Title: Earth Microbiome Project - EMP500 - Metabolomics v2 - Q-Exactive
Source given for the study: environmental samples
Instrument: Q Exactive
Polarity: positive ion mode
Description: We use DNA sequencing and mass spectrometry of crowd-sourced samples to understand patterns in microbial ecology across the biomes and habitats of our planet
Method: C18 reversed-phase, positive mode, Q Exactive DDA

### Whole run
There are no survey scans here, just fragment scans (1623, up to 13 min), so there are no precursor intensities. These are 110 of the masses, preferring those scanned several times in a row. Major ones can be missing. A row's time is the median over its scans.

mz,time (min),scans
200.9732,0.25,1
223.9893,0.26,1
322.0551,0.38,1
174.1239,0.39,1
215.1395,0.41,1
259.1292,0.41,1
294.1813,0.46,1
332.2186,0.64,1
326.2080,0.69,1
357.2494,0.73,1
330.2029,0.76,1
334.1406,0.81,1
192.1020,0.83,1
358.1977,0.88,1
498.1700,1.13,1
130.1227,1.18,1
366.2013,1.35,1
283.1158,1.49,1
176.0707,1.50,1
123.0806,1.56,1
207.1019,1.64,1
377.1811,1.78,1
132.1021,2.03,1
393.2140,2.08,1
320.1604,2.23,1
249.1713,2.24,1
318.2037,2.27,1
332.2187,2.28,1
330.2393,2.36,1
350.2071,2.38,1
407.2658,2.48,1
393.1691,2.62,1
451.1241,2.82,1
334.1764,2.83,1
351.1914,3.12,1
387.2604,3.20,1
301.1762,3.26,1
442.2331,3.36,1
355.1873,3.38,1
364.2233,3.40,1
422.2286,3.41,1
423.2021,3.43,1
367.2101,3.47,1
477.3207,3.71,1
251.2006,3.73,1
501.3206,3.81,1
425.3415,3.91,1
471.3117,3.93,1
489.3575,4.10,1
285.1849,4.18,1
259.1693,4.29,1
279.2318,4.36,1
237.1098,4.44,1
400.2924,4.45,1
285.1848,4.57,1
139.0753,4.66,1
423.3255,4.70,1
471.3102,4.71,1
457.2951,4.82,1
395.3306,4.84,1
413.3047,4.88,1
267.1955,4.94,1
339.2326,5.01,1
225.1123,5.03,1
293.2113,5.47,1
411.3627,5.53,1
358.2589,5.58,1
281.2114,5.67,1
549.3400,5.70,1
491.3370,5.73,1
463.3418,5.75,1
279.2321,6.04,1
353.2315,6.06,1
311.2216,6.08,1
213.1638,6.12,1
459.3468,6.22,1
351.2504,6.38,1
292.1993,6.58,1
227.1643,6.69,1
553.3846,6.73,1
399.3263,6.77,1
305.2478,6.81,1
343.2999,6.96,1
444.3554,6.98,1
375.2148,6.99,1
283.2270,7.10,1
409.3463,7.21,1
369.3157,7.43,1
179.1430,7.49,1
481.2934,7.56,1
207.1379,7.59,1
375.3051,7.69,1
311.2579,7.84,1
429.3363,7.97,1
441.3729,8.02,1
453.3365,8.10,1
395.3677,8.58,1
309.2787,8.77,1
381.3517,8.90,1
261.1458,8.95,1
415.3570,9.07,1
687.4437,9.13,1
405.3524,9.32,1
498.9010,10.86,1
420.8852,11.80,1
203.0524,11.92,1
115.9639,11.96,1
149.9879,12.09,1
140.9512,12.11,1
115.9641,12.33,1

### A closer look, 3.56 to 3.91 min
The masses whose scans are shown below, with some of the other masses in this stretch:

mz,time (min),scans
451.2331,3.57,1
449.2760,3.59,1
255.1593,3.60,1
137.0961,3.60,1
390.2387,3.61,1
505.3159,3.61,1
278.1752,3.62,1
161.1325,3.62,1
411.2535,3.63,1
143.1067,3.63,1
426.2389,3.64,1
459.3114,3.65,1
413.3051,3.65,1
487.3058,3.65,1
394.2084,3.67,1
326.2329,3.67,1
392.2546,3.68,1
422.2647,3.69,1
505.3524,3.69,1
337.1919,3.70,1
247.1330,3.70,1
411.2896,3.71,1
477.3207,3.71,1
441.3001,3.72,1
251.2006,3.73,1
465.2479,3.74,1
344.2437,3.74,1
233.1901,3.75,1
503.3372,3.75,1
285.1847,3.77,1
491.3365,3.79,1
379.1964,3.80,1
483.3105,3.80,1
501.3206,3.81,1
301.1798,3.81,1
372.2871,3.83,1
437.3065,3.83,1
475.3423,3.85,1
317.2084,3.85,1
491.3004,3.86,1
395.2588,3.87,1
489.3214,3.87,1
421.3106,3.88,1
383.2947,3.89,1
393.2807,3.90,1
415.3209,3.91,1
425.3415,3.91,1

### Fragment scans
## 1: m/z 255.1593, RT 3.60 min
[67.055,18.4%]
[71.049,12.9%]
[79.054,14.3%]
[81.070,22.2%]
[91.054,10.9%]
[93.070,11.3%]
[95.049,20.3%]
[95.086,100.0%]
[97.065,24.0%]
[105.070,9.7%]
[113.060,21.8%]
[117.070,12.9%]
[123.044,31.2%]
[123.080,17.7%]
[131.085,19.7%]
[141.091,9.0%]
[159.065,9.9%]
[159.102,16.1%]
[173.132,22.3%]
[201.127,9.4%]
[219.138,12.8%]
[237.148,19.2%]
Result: Ion formula C14H23O4+; adduct and structure open. Another ion of the same compound would help confirm this.
Peaks: 237.148 C14H21O3+ (H2O lost); 219.138 C14H19O2+ (2 H2O lost); 201.127 C14H17O+ (3 H2O lost); 173.132 C13H17+; 159.102 C8H15O3+ (C6H8O lost); 159.065 C7H11O4+ (C7H12 lost); 141.091 C8H13O2+ (C6H10O2 lost); 123.080 C8H11O+ (C6H12O3 lost); 123.044 C7H7O2+ (C7H16O2 lost); 117.070 C9H9+; 113.060 C6H9O2+ (C8H14O2 lost); 105.070 C8H9+ (C6H14O4 lost); 97.065 C6H9O+ (C8H14O3 lost); 95.086 C7H11+ (C7H12O4 lost); 95.049 C6H7O+ (C8H16O3 lost); 93.070 C7H9+ (C7H14O4 lost); 91.054 C7H7+ (C7H16O4 lost); 81.070 C6H9+ (C8H14O4 lost); 79.054 C6H7+ (C8H16O4 lost); 71.049 C4H7O+ (C10H16O3 lost); 67.055 C5H7+ (C9H16O4 lost)

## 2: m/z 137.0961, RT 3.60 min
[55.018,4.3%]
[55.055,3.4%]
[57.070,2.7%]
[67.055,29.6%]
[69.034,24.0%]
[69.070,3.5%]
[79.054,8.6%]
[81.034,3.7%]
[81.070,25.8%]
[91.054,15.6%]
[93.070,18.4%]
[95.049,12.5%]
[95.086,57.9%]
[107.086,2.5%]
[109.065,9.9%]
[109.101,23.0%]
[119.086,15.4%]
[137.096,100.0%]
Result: Ion formula C9H13O+; adduct and structure open.
Peaks: 137.096 C9H13O+ (precursor); 119.086 C9H11+ (H2O lost); 109.101 C8H13+ (CO lost); 109.065 C7H9O+ (C2H4 lost); 107.086 C8H11+ (CH2O lost); 95.086 C7H11+ (C2H2O lost); 95.049 C6H7O+ (C3H6 lost); 93.070 C7H9+ (C2H4O lost); 91.054 C7H7+ (C2H6O lost); 81.070 C6H9+ (C3H4O lost); 81.034 C5H5O+ (C4H8 lost); 79.054 C6H7+ (C3H6O lost); 69.070 C5H9+ (C4H4O lost); 69.034 C4H5O+ (C5H8 lost); 67.055 C5H7+ (C4H6O lost); 57.070 C4H9+ (C5H4O lost); 55.055 C4H7+ (C5H6O lost); 55.018 C3H3O+ (C6H10 lost)

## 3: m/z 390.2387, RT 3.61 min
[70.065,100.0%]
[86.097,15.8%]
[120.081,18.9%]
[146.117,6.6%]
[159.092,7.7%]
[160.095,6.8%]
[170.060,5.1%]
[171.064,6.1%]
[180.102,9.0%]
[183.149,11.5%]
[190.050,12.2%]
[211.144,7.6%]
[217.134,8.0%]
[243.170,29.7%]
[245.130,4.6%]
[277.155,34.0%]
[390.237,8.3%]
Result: Likely formula C21H31N3O4 ([M+H]+, ion C21H32N3O4+).
Structure candidates for C21H31N3O4 [M+H]+, most likely first: COC(=O)C(Cc1ccccc1)NC(=O)C1CCCN1C(=O)C(N)CC(C)C (in silico): 0.20; other: 0.80
Peaks: 390.237 C21H32N3O4+ (precursor); 277.155 C15H21N2O3+ (C6H11NO lost); 243.170 C12H23N2O3+ (C9H9NO lost); 217.134 C13H17N2O+ (C8H15NO3 lost); 211.144 C11H19N2O2+ (C10H13NO2 lost); 190.050 C10H8NO3+; 183.149 C10H19N2O+; 180.102 C10H14NO2+; 170.060 C11H8NO+; 159.092 C10H11N2+; 146.117 C7H16NO2+; 120.081 C8H10N+; 86.097 C5H12N+; 70.065 C4H8N+

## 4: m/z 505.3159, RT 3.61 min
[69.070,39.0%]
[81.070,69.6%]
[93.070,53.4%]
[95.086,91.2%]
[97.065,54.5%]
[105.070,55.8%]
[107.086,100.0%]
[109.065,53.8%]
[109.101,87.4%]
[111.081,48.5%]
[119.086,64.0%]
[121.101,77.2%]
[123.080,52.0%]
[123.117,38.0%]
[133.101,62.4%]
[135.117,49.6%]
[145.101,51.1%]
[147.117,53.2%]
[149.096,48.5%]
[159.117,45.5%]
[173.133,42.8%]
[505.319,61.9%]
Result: Small ions: 173.133 C13H17+, 149.096 C10H13O+, 123.117 C9H15+, 123.080 C8H11O+, 119.086 C9H11+, 111.081 C7H11O+, 109.101 C8H13+, 109.065 C7H9O+, 107.086 C8H11+, 105.070 C8H9+, 97.065 C6H9O+, 95.086 C7H11+, 93.070 C7H9+, 81.070 C6H9+, 69.070 C5H9+. Formula: undetermined. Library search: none.

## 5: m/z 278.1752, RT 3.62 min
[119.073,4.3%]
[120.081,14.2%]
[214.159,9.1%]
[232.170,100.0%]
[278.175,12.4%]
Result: Likely formula C16H23NO3 ([M+H]+, ion C16H24NO3+). Class: Carboxylic acids and derivatives.
Structure candidates for C16H23NO3 [M+H]+, most likely first: CCCCCC(=O)CNC(Cc1ccccc1)C(=O)O (in silico): 0.18; other: 0.82
Peaks: 278.175 C16H24NO3+ (precursor); 232.170 C15H22NO+ (CH2O2 lost); 214.159 C15H20N+ (CH2O2 + H2O lost); 120.081 C8H10N+ (C8H14O3 lost)

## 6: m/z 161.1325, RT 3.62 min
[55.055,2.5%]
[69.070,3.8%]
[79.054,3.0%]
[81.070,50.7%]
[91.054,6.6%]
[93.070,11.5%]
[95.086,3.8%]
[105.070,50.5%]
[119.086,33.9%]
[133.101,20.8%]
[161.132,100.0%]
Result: Ion formula C12H17+; adduct and structure open.
Peaks: 161.132 C12H17+ (precursor); 119.086 C9H11+ (C3H6 lost); 105.070 C8H9+ (C4H8 lost); 95.086 C7H11+ (C5H6 lost); 93.070 C7H9+ (C5H8 lost); 91.054 C7H7+ (C5H10 lost); 81.070 C6H9+ (C6H8 lost); 79.054 C6H7+ (C6H10 lost); 69.070 C5H9+ (C7H8 lost); 55.055 C4H7+ (C8H10 lost)

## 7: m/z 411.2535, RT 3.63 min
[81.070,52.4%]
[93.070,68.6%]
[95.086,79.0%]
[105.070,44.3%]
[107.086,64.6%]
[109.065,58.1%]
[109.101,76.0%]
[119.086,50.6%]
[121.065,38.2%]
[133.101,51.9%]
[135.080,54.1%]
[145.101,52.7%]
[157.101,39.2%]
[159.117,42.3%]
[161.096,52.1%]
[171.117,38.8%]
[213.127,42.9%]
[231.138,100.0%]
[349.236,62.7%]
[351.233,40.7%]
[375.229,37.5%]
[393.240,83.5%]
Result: Ion formula probably C26H35O4+.
Peaks: 231.138 C15H19O2+ (C11H16O2 lost); 213.127 C15H17O+ (C11H18O3 lost); 171.117 C13H15+; 161.096 C11H13O+; 157.101 C12H13+; 135.080 C9H11O+; 121.065 C8H9O+; 119.086 C9H11+; 109.101 C8H13+; 109.065 C7H9O+; 107.086 C8H11+; 105.070 C8H9+; 95.086 C7H11+; 93.070 C7H9+; 81.070 C6H9+

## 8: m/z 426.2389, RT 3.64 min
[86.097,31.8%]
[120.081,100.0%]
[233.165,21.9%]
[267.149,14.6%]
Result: Likely formula C24H31N3O4 ([M+H]+, ion C24H32N3O4+). Class: Polypeptides.
Structure candidates for C24H31N3O4 [M+H]+, most likely first: Phe-Leu-Phe, CC(C)CC(NC(=O)C(N)Cc1ccccc1)C(=O)NC(Cc1ccccc1)C(=O)O: 0.25; Leu-Phe-Phe, CC(C)CC(N)C(=O)NC(Cc1ccccc1)C(=O)NC(Cc1ccccc1)C(=O)O: 0.14; Phe-Phe-Leu, CC(C)CC(NC(=O)C(Cc1ccccc1)NC(=O)C(N)Cc1ccccc1)C(=O)O: 0.04; Phe-Ile-Phe, CCC(C)C(NC(=O)C(N)Cc1ccccc1)C(=O)NC(Cc1ccccc1)C(=O)O: 0.03; other: 0.54
Peaks: 267.149 C17H19N2O+ (C7H13NO3 lost); 233.165 C14H21N2O+ (C10H11NO3 lost); 120.081 C8H10N+; 86.097 C5H12N+

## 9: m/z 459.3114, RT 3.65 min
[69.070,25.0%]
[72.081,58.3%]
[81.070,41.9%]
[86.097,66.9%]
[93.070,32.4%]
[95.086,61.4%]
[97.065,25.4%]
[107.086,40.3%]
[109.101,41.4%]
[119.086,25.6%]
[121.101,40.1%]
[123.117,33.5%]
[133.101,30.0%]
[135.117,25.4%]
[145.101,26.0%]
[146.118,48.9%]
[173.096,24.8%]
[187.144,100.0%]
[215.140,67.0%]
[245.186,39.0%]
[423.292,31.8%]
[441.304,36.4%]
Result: Small ions: 146.118 C7H16NO2+, 123.117 C9H15+, 119.086 C9H11+, 109.101 C8H13+, 107.086 C8H11+, 97.065 C6H9O+, 95.086 C7H11+, 93.070 C7H9+, 86.097 C5H12N+, 81.070 C6H9+, 72.081 C4H10N+, 69.070 C5H9+. Formula: undetermined. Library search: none.

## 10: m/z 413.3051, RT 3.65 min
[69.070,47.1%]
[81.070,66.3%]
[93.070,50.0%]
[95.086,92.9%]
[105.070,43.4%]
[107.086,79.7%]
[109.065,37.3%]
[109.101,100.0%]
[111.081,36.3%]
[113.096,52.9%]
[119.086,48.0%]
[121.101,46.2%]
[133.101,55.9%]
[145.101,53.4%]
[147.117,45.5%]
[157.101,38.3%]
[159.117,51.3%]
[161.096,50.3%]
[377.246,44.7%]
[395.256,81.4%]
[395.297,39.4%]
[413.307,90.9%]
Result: Small ions: 157.101 C12H13+, 119.086 C9H11+, 113.096 C7H13O+, 111.081 C7H11O+, 109.101 C8H13+, 109.065 C7H9O+, 107.086 C8H11+, 105.070 C8H9+, 95.086 C7H11+, 93.070 C7H9+, 81.070 C6H9+, 69.070 C5H9+. Formula: undetermined. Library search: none.

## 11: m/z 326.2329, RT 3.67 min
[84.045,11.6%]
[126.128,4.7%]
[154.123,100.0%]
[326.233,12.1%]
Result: Ion formula C18H32NO4+; adduct and structure open.
Peaks: 326.233 C18H32NO4+ (precursor); 154.123 C9H16NO+ (C9H16O3 lost); 126.128 C8H16N+; 84.045 C4H6NO+

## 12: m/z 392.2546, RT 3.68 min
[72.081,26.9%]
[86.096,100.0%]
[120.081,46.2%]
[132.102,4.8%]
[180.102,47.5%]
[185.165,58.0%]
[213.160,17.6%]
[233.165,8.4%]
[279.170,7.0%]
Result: Likely formula C21H33N3O4 ([M+H]+, ion C21H34N3O4+). Class: Polypeptides.
Peaks: 279.170 C15H23N2O3+ (C6H11NO lost); 233.165 C14H21N2O+ (C7H13NO3 lost); 213.160 C11H21N2O2+ (C10H13NO2 lost); 185.165 C10H21N2O+; 180.102 C10H14NO2+; 132.102 C6H14NO2+; 120.081 C8H10N+; 86.096 C5H12N+; 72.081 C4H10N+

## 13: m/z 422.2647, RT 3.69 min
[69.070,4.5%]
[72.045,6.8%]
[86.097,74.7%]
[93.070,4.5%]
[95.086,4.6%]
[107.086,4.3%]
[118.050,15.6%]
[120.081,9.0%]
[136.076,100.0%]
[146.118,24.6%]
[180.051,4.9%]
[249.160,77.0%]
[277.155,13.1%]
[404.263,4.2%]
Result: Likely formula C22H35N3O5 ([M+H]+, ion C22H36N3O5+).
Peaks: 277.155 C15H21N2O3+ (C7H15NO2 lost); 249.160 C14H21N2O2+ (C8H15NO3 lost); 146.118 C7H16NO2+; 136.076 C8H10NO+; 120.081 C8H10N+; 118.050 C4H8NO3+; 107.086 C8H11+; 95.086 C7H11+; 93.070 C7H9+; 86.097 C5H12N+; 72.045 C3H6NO+; 69.070 C5H9+

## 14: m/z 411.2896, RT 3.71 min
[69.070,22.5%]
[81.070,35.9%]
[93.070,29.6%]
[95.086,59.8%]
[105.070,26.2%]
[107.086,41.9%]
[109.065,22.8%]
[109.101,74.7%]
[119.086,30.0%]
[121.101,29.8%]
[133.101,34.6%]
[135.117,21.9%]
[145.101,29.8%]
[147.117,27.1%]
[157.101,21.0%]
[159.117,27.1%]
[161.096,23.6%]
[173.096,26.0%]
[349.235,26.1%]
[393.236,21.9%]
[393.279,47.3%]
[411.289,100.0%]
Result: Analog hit: enoxolone | CC1(C(=O)O)CCC2(C)CCC3(C)C(=CC(=O)C4C5(C)CCC(O)C(C)(C)C5CCC43C)C2C1 | [M+H-H2O]+ | delta -42.0470 | -C3H6. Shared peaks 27, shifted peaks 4. Ion formula C27H39O3+. The scaffold is a hypothesis.
Peaks: 411.289 C27H39O3+ (precursor); 393.279 C27H37O2+ (H2O lost); 161.096 C11H13O+; 157.101 C12H13+; 119.086 C9H11+; 109.101 C8H13+; 109.065 C7H9O+; 107.086 C8H11+; 105.070 C8H9+; 95.086 C7H11+; 93.070 C7H9+; 81.070 C6H9+; 69.070 C5H9+

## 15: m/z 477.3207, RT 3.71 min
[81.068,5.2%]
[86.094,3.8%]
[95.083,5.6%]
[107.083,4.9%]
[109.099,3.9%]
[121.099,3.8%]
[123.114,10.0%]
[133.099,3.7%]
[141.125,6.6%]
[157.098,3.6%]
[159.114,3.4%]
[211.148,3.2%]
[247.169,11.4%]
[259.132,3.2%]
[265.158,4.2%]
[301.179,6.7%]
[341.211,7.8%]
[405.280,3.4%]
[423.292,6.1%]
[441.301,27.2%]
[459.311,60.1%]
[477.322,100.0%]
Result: Ion formula C28H45O6+; adduct and structure open.
Peaks: 477.322 C28H45O6+ (precursor); 459.311 C28H43O5+ (H2O lost); 441.301 C28H41O4+ (2 H2O lost); 405.280 C28H37O2+; 259.132 C16H19O3+; 247.169 C16H23O2+; 211.148 C16H19+

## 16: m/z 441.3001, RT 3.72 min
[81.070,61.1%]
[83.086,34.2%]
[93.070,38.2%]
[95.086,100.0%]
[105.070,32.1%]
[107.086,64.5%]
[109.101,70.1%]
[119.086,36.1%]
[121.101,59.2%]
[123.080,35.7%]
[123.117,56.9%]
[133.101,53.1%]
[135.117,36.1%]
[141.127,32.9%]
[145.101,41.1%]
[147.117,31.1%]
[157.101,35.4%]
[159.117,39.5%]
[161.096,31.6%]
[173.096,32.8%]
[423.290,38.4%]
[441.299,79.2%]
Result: Ion formula C28H41O4+; adduct and structure open.
Peaks: 441.299 C28H41O4+ (precursor); 423.290 C28H39O3+ (H2O lost); 173.096 C12H13O+; 161.096 C11H13O+; 157.101 C12H13+; 141.127 C9H17O+; 123.117 C9H15+; 123.080 C8H11O+; 119.086 C9H11+; 109.101 C8H13+; 107.086 C8H11+; 105.070 C8H9+; 95.086 C7H11+; 93.070 C7H9+; 83.086 C6H11+; 81.070 C6H9+

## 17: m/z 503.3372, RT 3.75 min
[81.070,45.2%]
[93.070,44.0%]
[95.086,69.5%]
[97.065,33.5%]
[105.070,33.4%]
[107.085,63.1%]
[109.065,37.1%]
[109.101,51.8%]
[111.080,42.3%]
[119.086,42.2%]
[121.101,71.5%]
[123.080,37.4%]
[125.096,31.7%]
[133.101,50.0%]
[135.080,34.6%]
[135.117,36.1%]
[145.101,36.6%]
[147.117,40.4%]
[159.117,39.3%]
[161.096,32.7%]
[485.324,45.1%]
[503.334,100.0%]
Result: Ion formula C30H47O6+; adduct and structure open.
Peaks: 503.334 C30H47O6+ (precursor); 161.096 C11H13O+; 135.080 C9H11O+; 125.096 C8H13O+; 123.080 C8H11O+; 119.086 C9H11+; 111.080 C7H11O+; 109.101 C8H13+; 109.065 C7H9O+; 107.085 C8H11+; 105.070 C8H9+; 97.065 C6H9O+; 95.086 C7H11+; 93.070 C7H9+; 81.070 C6H9+

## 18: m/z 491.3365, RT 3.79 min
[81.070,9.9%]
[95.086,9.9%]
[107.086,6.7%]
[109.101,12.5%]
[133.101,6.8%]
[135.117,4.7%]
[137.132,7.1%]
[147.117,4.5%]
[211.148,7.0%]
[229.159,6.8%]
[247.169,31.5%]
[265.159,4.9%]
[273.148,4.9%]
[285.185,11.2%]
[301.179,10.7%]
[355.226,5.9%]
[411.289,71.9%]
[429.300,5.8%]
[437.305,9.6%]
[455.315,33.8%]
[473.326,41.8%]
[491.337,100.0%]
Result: Ion formula C29H47O6+; adduct and structure open. Class: Steroids and steroid derivatives.
Peaks: 491.337 C29H47O6+ (precursor); 473.326 C29H45O5+ (H2O lost); 455.315 C29H43O4+ (2 H2O lost); 437.305 C29H41O3+ (3 H2O lost); 429.300 C27H41O4+ (C2H6O2 lost); 411.289 C27H39O3+; 301.179 C19H25O3+ (C10H22O3 lost); 285.185 C19H25O2+; 273.148 C17H21O3+; 265.159 C19H21O+; 247.169 C16H23O2+; 229.159 C16H21O+; 211.148 C16H19+; 137.132 C10H17+; 109.101 C8H13+; 107.086 C8H11+; 95.086 C7H11+; 81.070 C6H9+

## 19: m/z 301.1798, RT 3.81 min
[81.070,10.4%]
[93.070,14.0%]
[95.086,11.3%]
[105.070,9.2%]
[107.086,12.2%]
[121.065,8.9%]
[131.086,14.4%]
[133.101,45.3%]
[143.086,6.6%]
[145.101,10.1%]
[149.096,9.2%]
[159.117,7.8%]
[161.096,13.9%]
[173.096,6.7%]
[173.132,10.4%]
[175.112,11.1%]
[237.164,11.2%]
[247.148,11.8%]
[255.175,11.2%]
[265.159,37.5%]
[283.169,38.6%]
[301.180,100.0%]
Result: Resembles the [M+H]+ spectrum of 3,8,12,16-tetramethyl-7,18-dioxatricyclo[13.3.0.06,8]octadeca-2,11,15-trien-17-one (CC1=CCCC2(C)OC2CCC(C)=CC2OC(=O)C(C)=C2CC1, m/z 317.2111); the precursor differs by -CH4. (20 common, 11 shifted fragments) That gives C19H24O3 ([M+H]+). The formula is firmer than the structure.
Peaks: 301.180 C19H25O3+ (precursor); 283.169 C19H23O2+ (H2O lost); 265.159 C19H21O+ (2 H2O lost); 255.175 C18H23O+ (CH2O2 lost); 247.148 C19H19+ (3 H2O lost); 237.164 C18H21+ (CH2O2 + H2O lost); 175.112 C12H15O+ (C7H10O2 lost); 173.132 C13H17+ (C6H8O3 lost); 173.096 C12H13O+ (C7H12O2 lost); 161.096 C11H13O+ (C8H12O2 lost); 149.096 C10H13O+ (C9H12O2 lost); 143.086 C11H11+ (C8H14O3 lost); 107.086 C8H11+ (C11H14O3 lost); 105.070 C8H9+ (C11H16O3 lost); 95.086 C7H11+; 93.070 C7H9+; 81.070 C6H9+

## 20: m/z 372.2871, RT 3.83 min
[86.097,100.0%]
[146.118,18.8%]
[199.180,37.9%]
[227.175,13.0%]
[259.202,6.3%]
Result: Likely formula C19H37N3O4 ([M+H]+, ion C19H38N3O4+).
Peaks: 259.202 C13H27N2O3+ (C6H11NO lost); 227.175 C12H23N2O2+ (C7H15NO2 lost); 199.180 C11H23N2O+ (C8H15NO3 lost); 146.118 C7H16NO2+; 86.097 C5H12N+

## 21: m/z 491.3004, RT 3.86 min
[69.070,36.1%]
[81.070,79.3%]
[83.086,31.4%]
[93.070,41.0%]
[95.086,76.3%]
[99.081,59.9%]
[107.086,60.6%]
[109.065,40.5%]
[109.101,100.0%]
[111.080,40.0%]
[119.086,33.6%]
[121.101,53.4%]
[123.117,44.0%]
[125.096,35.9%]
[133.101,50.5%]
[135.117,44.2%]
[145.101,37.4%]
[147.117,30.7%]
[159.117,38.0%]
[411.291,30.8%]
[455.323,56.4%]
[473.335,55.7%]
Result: Ion formula probably C28H43O7+.
Peaks: 411.291 C27H39O3+ (CH4O4 lost); 125.096 C8H13O+; 123.117 C9H15+; 119.086 C9H11+; 111.080 C7H11O+; 109.101 C8H13+; 109.065 C7H9O+; 107.086 C8H11+; 99.081 C6H11O+; 95.086 C7H11+; 93.070 C7H9+; 83.086 C6H11+; 81.070 C6H9+; 69.070 C5H9+

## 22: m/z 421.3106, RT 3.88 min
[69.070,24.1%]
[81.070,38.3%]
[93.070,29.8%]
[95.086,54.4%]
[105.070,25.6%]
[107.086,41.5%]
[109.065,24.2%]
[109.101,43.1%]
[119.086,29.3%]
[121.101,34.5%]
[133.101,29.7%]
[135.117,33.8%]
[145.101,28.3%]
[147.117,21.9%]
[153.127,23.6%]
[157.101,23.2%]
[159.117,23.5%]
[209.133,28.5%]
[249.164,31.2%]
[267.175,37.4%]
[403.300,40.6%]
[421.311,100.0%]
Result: Ion formula C29H41O2+; adduct and structure open.
Peaks: 421.311 C29H41O2+ (precursor); 403.300 C29H39O+ (H2O lost); 267.175 C19H23O+ (C10H18O lost); 249.164 C19H21+ (C10H20O2 lost); 209.133 C16H17+; 157.101 C12H13+; 153.127 C10H17O+; 119.086 C9H11+; 109.101 C8H13+; 109.065 C7H9O+; 107.086 C8H11+; 105.070 C8H9+; 95.086 C7H11+; 93.070 C7H9+; 81.070 C6H9+; 69.070 C5H9+

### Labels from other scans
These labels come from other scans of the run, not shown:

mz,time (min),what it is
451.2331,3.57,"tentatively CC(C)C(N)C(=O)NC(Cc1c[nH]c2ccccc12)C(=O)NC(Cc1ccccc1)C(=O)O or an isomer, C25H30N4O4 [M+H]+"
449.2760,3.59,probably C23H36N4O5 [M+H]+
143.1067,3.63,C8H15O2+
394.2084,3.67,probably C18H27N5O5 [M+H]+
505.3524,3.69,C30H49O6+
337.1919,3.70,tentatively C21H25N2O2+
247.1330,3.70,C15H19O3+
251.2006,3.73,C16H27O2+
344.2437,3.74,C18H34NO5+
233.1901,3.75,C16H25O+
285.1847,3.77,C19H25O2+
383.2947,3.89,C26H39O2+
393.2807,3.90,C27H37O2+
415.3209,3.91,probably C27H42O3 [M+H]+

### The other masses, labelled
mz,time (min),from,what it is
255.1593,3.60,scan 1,probably C14H23O4+
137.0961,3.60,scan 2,C9H13O+
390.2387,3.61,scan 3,probably C21H31N3O4 [M+H]+
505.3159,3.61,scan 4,unknown
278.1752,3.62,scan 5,probably C16H23NO3 [M+H]+
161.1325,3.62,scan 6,C12H17+
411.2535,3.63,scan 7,tentatively C26H35O4+
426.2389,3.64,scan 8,probably C24H31N3O4 [M+H]+
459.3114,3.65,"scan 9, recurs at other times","unknown (perhaps background, or a peak's tail)"
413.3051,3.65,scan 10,unknown
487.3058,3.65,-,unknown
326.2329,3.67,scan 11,C18H32NO4+
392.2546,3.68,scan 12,probably C21H33N3O4 [M+H]+
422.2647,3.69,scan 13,probably C22H35N3O5 [M+H]+
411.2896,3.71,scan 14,C27H39O3+
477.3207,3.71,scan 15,C28H45O6+
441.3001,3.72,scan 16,C28H41O4+
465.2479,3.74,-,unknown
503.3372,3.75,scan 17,C30H47O6+
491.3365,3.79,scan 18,C29H47O6+
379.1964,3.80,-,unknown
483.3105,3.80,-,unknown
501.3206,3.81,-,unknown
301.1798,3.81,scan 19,probably C19H24O3 [M+H]+
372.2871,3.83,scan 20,probably C19H37N3O4 [M+H]+
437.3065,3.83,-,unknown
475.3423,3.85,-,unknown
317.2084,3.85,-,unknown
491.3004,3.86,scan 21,tentatively C28H43O7+
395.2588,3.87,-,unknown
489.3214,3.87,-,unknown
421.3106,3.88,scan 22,C29H41O2+
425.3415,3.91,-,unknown